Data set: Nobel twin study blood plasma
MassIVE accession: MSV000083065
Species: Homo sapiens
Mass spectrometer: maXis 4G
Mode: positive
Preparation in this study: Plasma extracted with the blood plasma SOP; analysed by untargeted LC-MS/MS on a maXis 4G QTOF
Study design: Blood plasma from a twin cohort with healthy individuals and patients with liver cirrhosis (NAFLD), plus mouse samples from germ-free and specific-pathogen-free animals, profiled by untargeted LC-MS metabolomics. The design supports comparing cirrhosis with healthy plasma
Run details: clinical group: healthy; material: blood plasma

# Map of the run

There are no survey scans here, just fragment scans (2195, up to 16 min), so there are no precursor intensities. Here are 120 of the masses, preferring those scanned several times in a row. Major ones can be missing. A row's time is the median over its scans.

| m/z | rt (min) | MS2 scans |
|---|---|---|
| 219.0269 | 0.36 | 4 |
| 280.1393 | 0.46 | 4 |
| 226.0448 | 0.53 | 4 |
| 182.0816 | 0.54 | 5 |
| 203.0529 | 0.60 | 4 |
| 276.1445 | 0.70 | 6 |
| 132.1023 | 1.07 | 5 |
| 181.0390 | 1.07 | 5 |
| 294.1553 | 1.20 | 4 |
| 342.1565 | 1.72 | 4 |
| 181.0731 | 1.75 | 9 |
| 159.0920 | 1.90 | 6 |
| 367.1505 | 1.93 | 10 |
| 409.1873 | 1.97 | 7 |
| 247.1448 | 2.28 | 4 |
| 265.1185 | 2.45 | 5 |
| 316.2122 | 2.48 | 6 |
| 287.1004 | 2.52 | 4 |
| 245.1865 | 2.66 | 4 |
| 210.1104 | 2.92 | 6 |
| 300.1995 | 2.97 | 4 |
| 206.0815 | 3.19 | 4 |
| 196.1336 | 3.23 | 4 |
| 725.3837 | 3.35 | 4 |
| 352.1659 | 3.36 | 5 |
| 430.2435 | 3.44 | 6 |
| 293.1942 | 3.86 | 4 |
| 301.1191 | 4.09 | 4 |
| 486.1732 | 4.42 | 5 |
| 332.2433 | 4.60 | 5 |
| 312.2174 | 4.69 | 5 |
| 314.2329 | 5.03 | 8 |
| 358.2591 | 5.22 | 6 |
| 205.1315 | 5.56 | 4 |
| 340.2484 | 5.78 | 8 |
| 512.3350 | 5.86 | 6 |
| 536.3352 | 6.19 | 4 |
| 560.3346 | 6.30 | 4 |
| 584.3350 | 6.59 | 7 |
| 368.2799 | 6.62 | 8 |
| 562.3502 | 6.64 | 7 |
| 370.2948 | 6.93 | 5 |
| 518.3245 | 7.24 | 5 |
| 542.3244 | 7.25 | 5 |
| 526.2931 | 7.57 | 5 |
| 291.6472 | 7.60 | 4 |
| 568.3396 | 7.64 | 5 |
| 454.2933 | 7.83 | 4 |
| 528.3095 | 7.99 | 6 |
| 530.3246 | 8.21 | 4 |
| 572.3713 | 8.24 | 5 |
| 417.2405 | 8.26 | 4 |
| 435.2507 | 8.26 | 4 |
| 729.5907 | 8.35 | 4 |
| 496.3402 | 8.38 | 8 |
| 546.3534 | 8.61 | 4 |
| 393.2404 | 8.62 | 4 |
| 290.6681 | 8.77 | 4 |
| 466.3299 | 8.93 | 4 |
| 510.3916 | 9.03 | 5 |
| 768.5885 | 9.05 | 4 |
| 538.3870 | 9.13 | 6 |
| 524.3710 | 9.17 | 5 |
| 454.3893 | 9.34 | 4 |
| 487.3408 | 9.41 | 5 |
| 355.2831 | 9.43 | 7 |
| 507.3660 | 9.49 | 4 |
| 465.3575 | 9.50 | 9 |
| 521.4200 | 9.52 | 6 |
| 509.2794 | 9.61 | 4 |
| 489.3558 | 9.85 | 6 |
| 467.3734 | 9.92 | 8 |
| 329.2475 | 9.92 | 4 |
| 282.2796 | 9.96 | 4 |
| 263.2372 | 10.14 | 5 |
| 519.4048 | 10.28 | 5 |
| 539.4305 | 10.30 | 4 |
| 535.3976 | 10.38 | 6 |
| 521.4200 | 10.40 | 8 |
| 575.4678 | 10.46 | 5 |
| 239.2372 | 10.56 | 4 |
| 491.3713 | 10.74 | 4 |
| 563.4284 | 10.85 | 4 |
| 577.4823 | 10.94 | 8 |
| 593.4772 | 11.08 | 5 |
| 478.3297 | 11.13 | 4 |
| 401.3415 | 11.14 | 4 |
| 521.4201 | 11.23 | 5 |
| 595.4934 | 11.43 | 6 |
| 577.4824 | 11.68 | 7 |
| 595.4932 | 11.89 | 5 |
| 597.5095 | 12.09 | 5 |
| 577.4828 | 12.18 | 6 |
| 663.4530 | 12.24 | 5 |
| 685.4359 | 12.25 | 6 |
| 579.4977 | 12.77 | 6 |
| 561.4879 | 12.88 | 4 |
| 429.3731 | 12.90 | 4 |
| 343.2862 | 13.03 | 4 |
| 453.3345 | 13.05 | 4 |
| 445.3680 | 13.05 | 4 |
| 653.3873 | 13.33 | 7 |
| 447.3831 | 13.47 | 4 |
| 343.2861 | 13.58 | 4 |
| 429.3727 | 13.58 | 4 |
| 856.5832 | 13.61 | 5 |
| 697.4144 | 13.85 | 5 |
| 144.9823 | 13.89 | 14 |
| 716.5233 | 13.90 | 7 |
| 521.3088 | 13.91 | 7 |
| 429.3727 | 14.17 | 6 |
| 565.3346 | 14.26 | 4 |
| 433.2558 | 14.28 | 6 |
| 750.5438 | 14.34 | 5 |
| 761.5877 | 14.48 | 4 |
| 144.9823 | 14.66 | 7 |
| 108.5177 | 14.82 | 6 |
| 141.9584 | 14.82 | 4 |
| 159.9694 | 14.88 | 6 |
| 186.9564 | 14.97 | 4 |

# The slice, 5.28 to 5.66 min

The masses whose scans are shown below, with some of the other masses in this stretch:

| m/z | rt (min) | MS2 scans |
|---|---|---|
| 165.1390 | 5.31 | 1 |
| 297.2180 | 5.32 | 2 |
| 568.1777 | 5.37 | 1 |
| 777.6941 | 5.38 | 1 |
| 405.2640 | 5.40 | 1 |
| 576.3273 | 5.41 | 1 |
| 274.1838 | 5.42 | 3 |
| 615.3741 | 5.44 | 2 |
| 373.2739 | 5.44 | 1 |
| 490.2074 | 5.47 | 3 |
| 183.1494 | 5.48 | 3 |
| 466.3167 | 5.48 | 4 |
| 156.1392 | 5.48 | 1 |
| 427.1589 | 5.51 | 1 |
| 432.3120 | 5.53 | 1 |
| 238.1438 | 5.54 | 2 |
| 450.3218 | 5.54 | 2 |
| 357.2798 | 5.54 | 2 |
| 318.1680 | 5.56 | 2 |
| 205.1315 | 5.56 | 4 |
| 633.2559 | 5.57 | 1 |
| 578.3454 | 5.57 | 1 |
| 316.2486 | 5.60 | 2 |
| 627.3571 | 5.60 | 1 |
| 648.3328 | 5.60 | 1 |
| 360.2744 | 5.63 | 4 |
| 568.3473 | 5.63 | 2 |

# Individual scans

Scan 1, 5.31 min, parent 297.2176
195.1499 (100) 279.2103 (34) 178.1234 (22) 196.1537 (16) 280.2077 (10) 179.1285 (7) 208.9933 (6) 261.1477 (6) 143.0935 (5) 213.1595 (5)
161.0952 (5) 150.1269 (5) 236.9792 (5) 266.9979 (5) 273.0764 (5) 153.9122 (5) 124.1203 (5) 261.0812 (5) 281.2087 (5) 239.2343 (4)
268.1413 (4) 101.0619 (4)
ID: Ion C16H29N2O3+, likely [M+H]+ of C16H28N2O3; structure open. Estimated probability 0.80.
Peak formulas, by exact mass: m/z 150.1269 C10H16N+ (C6H13NO3 lost) | m/z 161.0952 C11H13O+ | m/z 178.1234 C11H16NO+ (C5H13NO2 lost) | m/z 195.1499 C11H19N2O+ (C5H10O2 lost) | m/z 213.1595 C11H21N2O2+ (C5H8O lost)

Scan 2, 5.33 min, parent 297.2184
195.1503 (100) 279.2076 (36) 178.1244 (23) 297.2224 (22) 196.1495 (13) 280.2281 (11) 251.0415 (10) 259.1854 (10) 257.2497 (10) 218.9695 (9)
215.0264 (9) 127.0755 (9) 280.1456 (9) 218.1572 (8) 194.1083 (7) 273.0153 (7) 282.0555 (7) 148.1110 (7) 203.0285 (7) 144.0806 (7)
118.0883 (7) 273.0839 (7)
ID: Best ion formula, uncertain: C16H29N2O3+. This scan alone may not settle the call.

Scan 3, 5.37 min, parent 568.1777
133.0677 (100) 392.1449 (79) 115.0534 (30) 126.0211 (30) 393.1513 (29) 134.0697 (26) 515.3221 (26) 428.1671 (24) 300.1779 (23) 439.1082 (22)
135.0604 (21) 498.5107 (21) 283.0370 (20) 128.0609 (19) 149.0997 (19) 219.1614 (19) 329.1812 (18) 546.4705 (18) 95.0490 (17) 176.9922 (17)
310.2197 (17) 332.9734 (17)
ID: Best ion formula, uncertain: C30H28F2NO8+. This ion alone may not settle the call.

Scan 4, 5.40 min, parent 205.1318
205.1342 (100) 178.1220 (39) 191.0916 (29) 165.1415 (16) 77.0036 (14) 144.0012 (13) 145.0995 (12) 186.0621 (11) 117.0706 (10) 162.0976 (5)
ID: Mass differences fit HCN to 178.1220.

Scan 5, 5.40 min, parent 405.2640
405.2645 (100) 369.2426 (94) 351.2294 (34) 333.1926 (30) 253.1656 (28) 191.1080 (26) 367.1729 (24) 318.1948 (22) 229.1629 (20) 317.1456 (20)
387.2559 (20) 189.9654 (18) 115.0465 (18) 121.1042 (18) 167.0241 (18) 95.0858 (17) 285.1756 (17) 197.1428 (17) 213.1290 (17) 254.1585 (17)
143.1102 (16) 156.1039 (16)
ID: Best ion formula, uncertain: C24H37O5+. Much of the strong signal is not assigned to this ion.

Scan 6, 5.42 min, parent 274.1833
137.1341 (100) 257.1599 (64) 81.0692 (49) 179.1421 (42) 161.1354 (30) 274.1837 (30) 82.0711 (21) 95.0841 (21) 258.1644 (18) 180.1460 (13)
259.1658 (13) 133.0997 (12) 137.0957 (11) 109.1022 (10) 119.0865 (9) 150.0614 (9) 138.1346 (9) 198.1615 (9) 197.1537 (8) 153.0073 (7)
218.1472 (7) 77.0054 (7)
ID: Ion formula C14H28NO2S+; adduct and structure open. This scan alone may not settle the call.

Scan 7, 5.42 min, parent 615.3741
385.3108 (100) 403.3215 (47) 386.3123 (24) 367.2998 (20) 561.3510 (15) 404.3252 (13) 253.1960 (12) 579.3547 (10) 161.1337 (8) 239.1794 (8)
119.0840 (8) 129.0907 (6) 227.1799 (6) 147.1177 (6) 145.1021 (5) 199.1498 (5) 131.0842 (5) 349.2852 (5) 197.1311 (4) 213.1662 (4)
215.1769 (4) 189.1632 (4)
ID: Ion C32H55O11+, likely [M+H]+ of C32H54O11; structure open. Estimated probability 0.89.
Peak formulas, by exact mass: m/z 129.0907 C7H13O2+ | m/z 145.1021 C11H13+ | m/z 147.1177 C11H15+ | m/z 189.1632 C14H21+ | m/z 227.1799 C17H23+ | m/z 239.1794 C18H23+ | m/z 253.1960 C19H25+ | m/z 385.3108 C26H41O2+ | m/z 403.3215 C26H43O3+ | m/z 579.3547 C32H51O9+ (2 H2O lost)

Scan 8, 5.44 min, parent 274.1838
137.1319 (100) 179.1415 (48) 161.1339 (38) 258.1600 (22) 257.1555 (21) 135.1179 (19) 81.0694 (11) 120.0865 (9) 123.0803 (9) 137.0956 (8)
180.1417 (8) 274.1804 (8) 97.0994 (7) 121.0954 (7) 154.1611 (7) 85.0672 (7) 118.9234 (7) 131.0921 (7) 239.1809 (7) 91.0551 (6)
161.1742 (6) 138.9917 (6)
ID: Ion formula C14H28NO2S+; adduct and structure open. This scan alone may not settle the call.

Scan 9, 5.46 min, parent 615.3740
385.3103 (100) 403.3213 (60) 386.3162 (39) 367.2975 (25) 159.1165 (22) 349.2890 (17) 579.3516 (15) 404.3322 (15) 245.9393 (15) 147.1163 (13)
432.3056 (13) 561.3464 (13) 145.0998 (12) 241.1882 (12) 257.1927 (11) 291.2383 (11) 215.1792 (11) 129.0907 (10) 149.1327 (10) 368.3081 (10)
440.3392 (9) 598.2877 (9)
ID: Ion formula C32H55O11+; adduct and structure open. Estimated probability 0.98. Likely class: Steroids and steroid derivatives.
Peak formulas, by exact mass: m/z 129.0907 C7H13O2+ | m/z 147.1163 C11H15+ | m/z 149.1327 C11H17+ | m/z 159.1165 C12H15+ | m/z 215.1792 C16H23+ | m/z 385.3103 C26H41O2+ | m/z 403.3213 C26H43O3+ | m/z 579.3516 C32H51O9+ (2 H2O lost)

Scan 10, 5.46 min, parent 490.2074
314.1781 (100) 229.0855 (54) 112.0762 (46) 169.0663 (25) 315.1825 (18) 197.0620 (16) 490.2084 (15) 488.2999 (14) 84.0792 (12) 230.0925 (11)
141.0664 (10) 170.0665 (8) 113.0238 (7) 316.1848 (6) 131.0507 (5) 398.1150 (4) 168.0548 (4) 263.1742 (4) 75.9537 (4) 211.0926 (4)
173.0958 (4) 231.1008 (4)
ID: Best ion formula, uncertain: C25H32NO9+. This scan alone may not settle the call.

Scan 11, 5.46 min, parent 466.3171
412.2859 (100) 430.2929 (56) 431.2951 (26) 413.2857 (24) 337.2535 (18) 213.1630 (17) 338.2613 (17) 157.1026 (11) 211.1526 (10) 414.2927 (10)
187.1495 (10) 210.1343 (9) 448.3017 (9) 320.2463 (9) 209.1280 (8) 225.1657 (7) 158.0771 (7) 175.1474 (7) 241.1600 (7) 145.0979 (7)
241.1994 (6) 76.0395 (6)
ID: [M+H]+ of C26H43NO6; a weak lead is glycocholic acid, CC(CCC(=O)NCC(=O)O)C1CCC2C3C(O)CC4CC(O)CCC4(C)C3CC(O)C12C or something close to it. This scan alone may not settle the call. Estimated probability 0.52.
Peak formulas, by exact mass: m/z 76.0395 C2H6NO2+ | m/z 175.1474 C13H19+ | m/z 210.1343 C8H20NO5+ | m/z 213.1630 C16H21+ | m/z 337.2535 C24H33O+ | m/z 338.2613 C24H34O+• | m/z 412.2859 C26H38NO3+ (3 H2O lost)

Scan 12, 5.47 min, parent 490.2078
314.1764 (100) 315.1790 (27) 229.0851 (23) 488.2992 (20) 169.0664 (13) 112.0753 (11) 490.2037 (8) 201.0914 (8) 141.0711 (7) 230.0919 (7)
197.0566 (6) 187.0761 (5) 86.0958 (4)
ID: Ion C25H32NO9+, likely [M+H]+ of C25H31NO9; structure open. Estimated probability 0.84.
Peak formulas, by exact mass: m/z 86.0958 C5H12N+ | m/z 112.0753 C6H10NO+ | m/z 187.0761 C12H11O2+ | m/z 201.0914 C13H13O2+ | m/z 229.0851 C14H13O3+ | m/z 314.1764 C19H24NO3+ (C6H8O6 lost) | m/z 490.2037 C25H32NO9+ precursor
Ranked candidates for C25H31NO9 [M+H]+: COc1cc(C=CC=CC=CC(=O)N2CCCCC2)ccc1OC1OC(C(=O)O)C(O)C(O)C1O (in silico): 0.15 | something else: 0.85

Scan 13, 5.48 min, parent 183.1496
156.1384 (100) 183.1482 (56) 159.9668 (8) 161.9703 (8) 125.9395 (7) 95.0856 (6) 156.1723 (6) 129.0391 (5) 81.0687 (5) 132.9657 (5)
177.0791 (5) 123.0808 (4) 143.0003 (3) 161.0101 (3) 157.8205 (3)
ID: Best ion formula, uncertain: C10H19N2O+. Estimated probability 0.65.
Peak formulas, by exact mass: m/z 95.0856 C7H11+ (C3H8N2O lost) | m/z 156.1384 C9H18NO+ (HCN lost) | m/z 183.1482 C10H19N2O+ precursor

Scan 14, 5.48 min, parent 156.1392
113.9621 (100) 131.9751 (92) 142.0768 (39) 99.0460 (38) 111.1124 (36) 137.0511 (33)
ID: Best ion formula, uncertain: C9H18NO+. This scan alone may not settle the call. Much of the strong signal is not assigned to this ion.

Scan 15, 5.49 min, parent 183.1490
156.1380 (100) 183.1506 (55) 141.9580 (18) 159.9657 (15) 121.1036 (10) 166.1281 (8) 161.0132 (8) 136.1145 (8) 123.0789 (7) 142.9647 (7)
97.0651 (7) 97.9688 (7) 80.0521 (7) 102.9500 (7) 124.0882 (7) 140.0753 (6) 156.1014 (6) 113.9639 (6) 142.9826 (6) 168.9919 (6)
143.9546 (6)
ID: Ion C10H19N2O+, likely [M+H]+ of C10H18N2O; structure open. This scan alone may not settle the call. Estimated probability 0.92.
Peak formulas, by exact mass: m/z 97.0651 C6H9O+ (C4H10N2 lost) | m/z 156.1380 C9H18NO+ (HCN lost) | m/z 183.1506 C10H19N2O+ precursor

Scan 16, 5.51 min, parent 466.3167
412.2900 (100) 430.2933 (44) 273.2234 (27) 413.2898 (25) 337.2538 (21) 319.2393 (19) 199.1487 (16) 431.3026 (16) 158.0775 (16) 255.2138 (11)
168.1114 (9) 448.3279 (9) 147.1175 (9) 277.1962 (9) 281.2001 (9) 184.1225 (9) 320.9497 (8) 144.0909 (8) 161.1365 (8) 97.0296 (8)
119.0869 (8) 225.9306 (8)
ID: Ion formula C26H44NO6+; adduct and structure open.

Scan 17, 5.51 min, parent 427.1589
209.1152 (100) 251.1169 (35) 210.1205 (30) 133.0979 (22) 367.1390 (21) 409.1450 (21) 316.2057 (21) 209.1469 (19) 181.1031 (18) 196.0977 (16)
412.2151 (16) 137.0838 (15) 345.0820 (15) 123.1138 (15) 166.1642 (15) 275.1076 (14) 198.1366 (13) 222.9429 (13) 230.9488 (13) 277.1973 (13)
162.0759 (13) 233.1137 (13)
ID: Best ion formula, uncertain: C20H27O10+. This scan alone may not settle the call. Much of the strong signal is not assigned to this ion.

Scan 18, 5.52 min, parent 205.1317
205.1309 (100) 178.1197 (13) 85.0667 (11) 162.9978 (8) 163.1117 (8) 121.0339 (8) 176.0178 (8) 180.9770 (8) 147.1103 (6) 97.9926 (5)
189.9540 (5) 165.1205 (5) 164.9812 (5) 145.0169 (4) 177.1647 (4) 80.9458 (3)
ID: Ion formula C10H18N2NaO+; adduct and structure open. This ion alone may not settle the call.

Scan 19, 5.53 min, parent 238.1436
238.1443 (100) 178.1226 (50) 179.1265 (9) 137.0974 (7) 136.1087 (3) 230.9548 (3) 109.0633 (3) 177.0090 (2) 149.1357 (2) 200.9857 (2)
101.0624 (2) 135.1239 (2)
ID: Ion C13H20NO3+, likely [M+H]+ of C13H19NO3; structure open. This scan alone may not settle the call. Estimated probability 0.83.
Peak formulas, by exact mass: m/z 178.1226 C11H16NO+ (C2H4O2 lost) | m/z 238.1443 C13H20NO3+ precursor

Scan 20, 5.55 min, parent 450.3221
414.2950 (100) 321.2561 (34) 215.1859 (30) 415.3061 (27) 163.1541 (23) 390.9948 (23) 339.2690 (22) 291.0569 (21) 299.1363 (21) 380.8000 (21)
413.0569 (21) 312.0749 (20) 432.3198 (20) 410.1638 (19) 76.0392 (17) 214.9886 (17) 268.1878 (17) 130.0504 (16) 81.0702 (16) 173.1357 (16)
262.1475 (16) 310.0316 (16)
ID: Best ion formula, uncertain: C26H44NO5+. Much of the strong signal is not assigned to this ion.

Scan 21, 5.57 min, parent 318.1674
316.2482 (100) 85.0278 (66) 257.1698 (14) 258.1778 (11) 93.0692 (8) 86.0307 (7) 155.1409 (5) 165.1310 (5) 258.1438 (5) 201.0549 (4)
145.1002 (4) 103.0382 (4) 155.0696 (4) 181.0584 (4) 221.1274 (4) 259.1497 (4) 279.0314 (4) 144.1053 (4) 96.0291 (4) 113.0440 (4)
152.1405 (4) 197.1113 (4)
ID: Fragments with one fitting formula: 93.0692 C7H9+, 85.0278 C4H5O2+.

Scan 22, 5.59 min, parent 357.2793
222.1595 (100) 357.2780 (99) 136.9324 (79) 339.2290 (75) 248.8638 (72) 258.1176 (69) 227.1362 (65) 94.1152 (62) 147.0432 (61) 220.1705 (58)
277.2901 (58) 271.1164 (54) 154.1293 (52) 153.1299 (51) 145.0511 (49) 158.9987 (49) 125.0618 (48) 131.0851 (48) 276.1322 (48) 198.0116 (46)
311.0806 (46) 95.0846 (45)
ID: Ion formula C24H37O2+; adduct and structure open. This scan alone may not settle the call. Much of the strong signal is not assigned to this ion.

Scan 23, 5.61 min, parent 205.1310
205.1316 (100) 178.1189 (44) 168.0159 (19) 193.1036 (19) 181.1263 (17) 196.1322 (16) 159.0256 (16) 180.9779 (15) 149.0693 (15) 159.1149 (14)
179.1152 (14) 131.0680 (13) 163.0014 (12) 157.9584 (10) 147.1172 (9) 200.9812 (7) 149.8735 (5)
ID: Ion formula C10H18N2NaO+; adduct and structure open. This ion alone may not settle the call.

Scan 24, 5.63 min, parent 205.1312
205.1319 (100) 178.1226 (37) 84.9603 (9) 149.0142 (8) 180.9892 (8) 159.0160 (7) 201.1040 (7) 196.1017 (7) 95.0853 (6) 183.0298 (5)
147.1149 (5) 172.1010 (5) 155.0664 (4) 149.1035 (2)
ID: Ion formula C10H18N2NaO+; adduct and structure open. This ion alone may not settle the call.

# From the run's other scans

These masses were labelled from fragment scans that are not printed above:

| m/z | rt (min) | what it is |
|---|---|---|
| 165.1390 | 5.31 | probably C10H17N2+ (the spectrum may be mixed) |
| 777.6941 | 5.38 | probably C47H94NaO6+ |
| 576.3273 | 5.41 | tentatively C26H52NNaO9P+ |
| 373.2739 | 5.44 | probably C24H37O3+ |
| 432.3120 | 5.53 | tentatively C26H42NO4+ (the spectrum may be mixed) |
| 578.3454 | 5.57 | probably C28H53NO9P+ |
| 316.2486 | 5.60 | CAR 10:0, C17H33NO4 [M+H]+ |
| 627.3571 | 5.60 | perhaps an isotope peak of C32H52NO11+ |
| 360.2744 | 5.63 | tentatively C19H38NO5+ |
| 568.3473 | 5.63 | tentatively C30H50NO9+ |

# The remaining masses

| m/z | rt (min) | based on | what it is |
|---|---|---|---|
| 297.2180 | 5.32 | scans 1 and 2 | probably C16H28N2O3 [M+H]+ |
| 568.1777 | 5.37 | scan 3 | tentatively C30H28F2NO8+ |
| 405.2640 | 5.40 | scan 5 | tentatively C24H37O5+ (the spectrum may be mixed) |
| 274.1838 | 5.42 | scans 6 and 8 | probably C14H28NO2S+ |
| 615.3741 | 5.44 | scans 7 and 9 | probably C32H54O11 [M+H]+ |
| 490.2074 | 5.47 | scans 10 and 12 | probably C25H31NO9 [M+H]+ |
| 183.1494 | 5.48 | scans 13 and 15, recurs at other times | probably C10H18N2O [M+H]+ (perhaps background, or a peak's tail) |
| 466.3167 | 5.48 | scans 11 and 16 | tentatively glycocholic acid or an isomer, C26H43NO6 [M+H]+ |
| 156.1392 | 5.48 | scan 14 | tentatively C9H18NO+ (the spectrum may be mixed) |
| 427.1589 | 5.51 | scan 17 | tentatively C20H27O10+ (the spectrum may be mixed) |
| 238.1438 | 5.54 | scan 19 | probably C13H19NO3 [M+H]+ |
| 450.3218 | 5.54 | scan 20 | tentatively C26H44NO5+ (the spectrum may be mixed) |
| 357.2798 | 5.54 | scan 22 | probably C24H37O2+ (the spectrum may be mixed) |
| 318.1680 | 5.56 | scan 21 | unlabelled |
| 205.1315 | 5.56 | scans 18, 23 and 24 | probably C10H18N2NaO+ |
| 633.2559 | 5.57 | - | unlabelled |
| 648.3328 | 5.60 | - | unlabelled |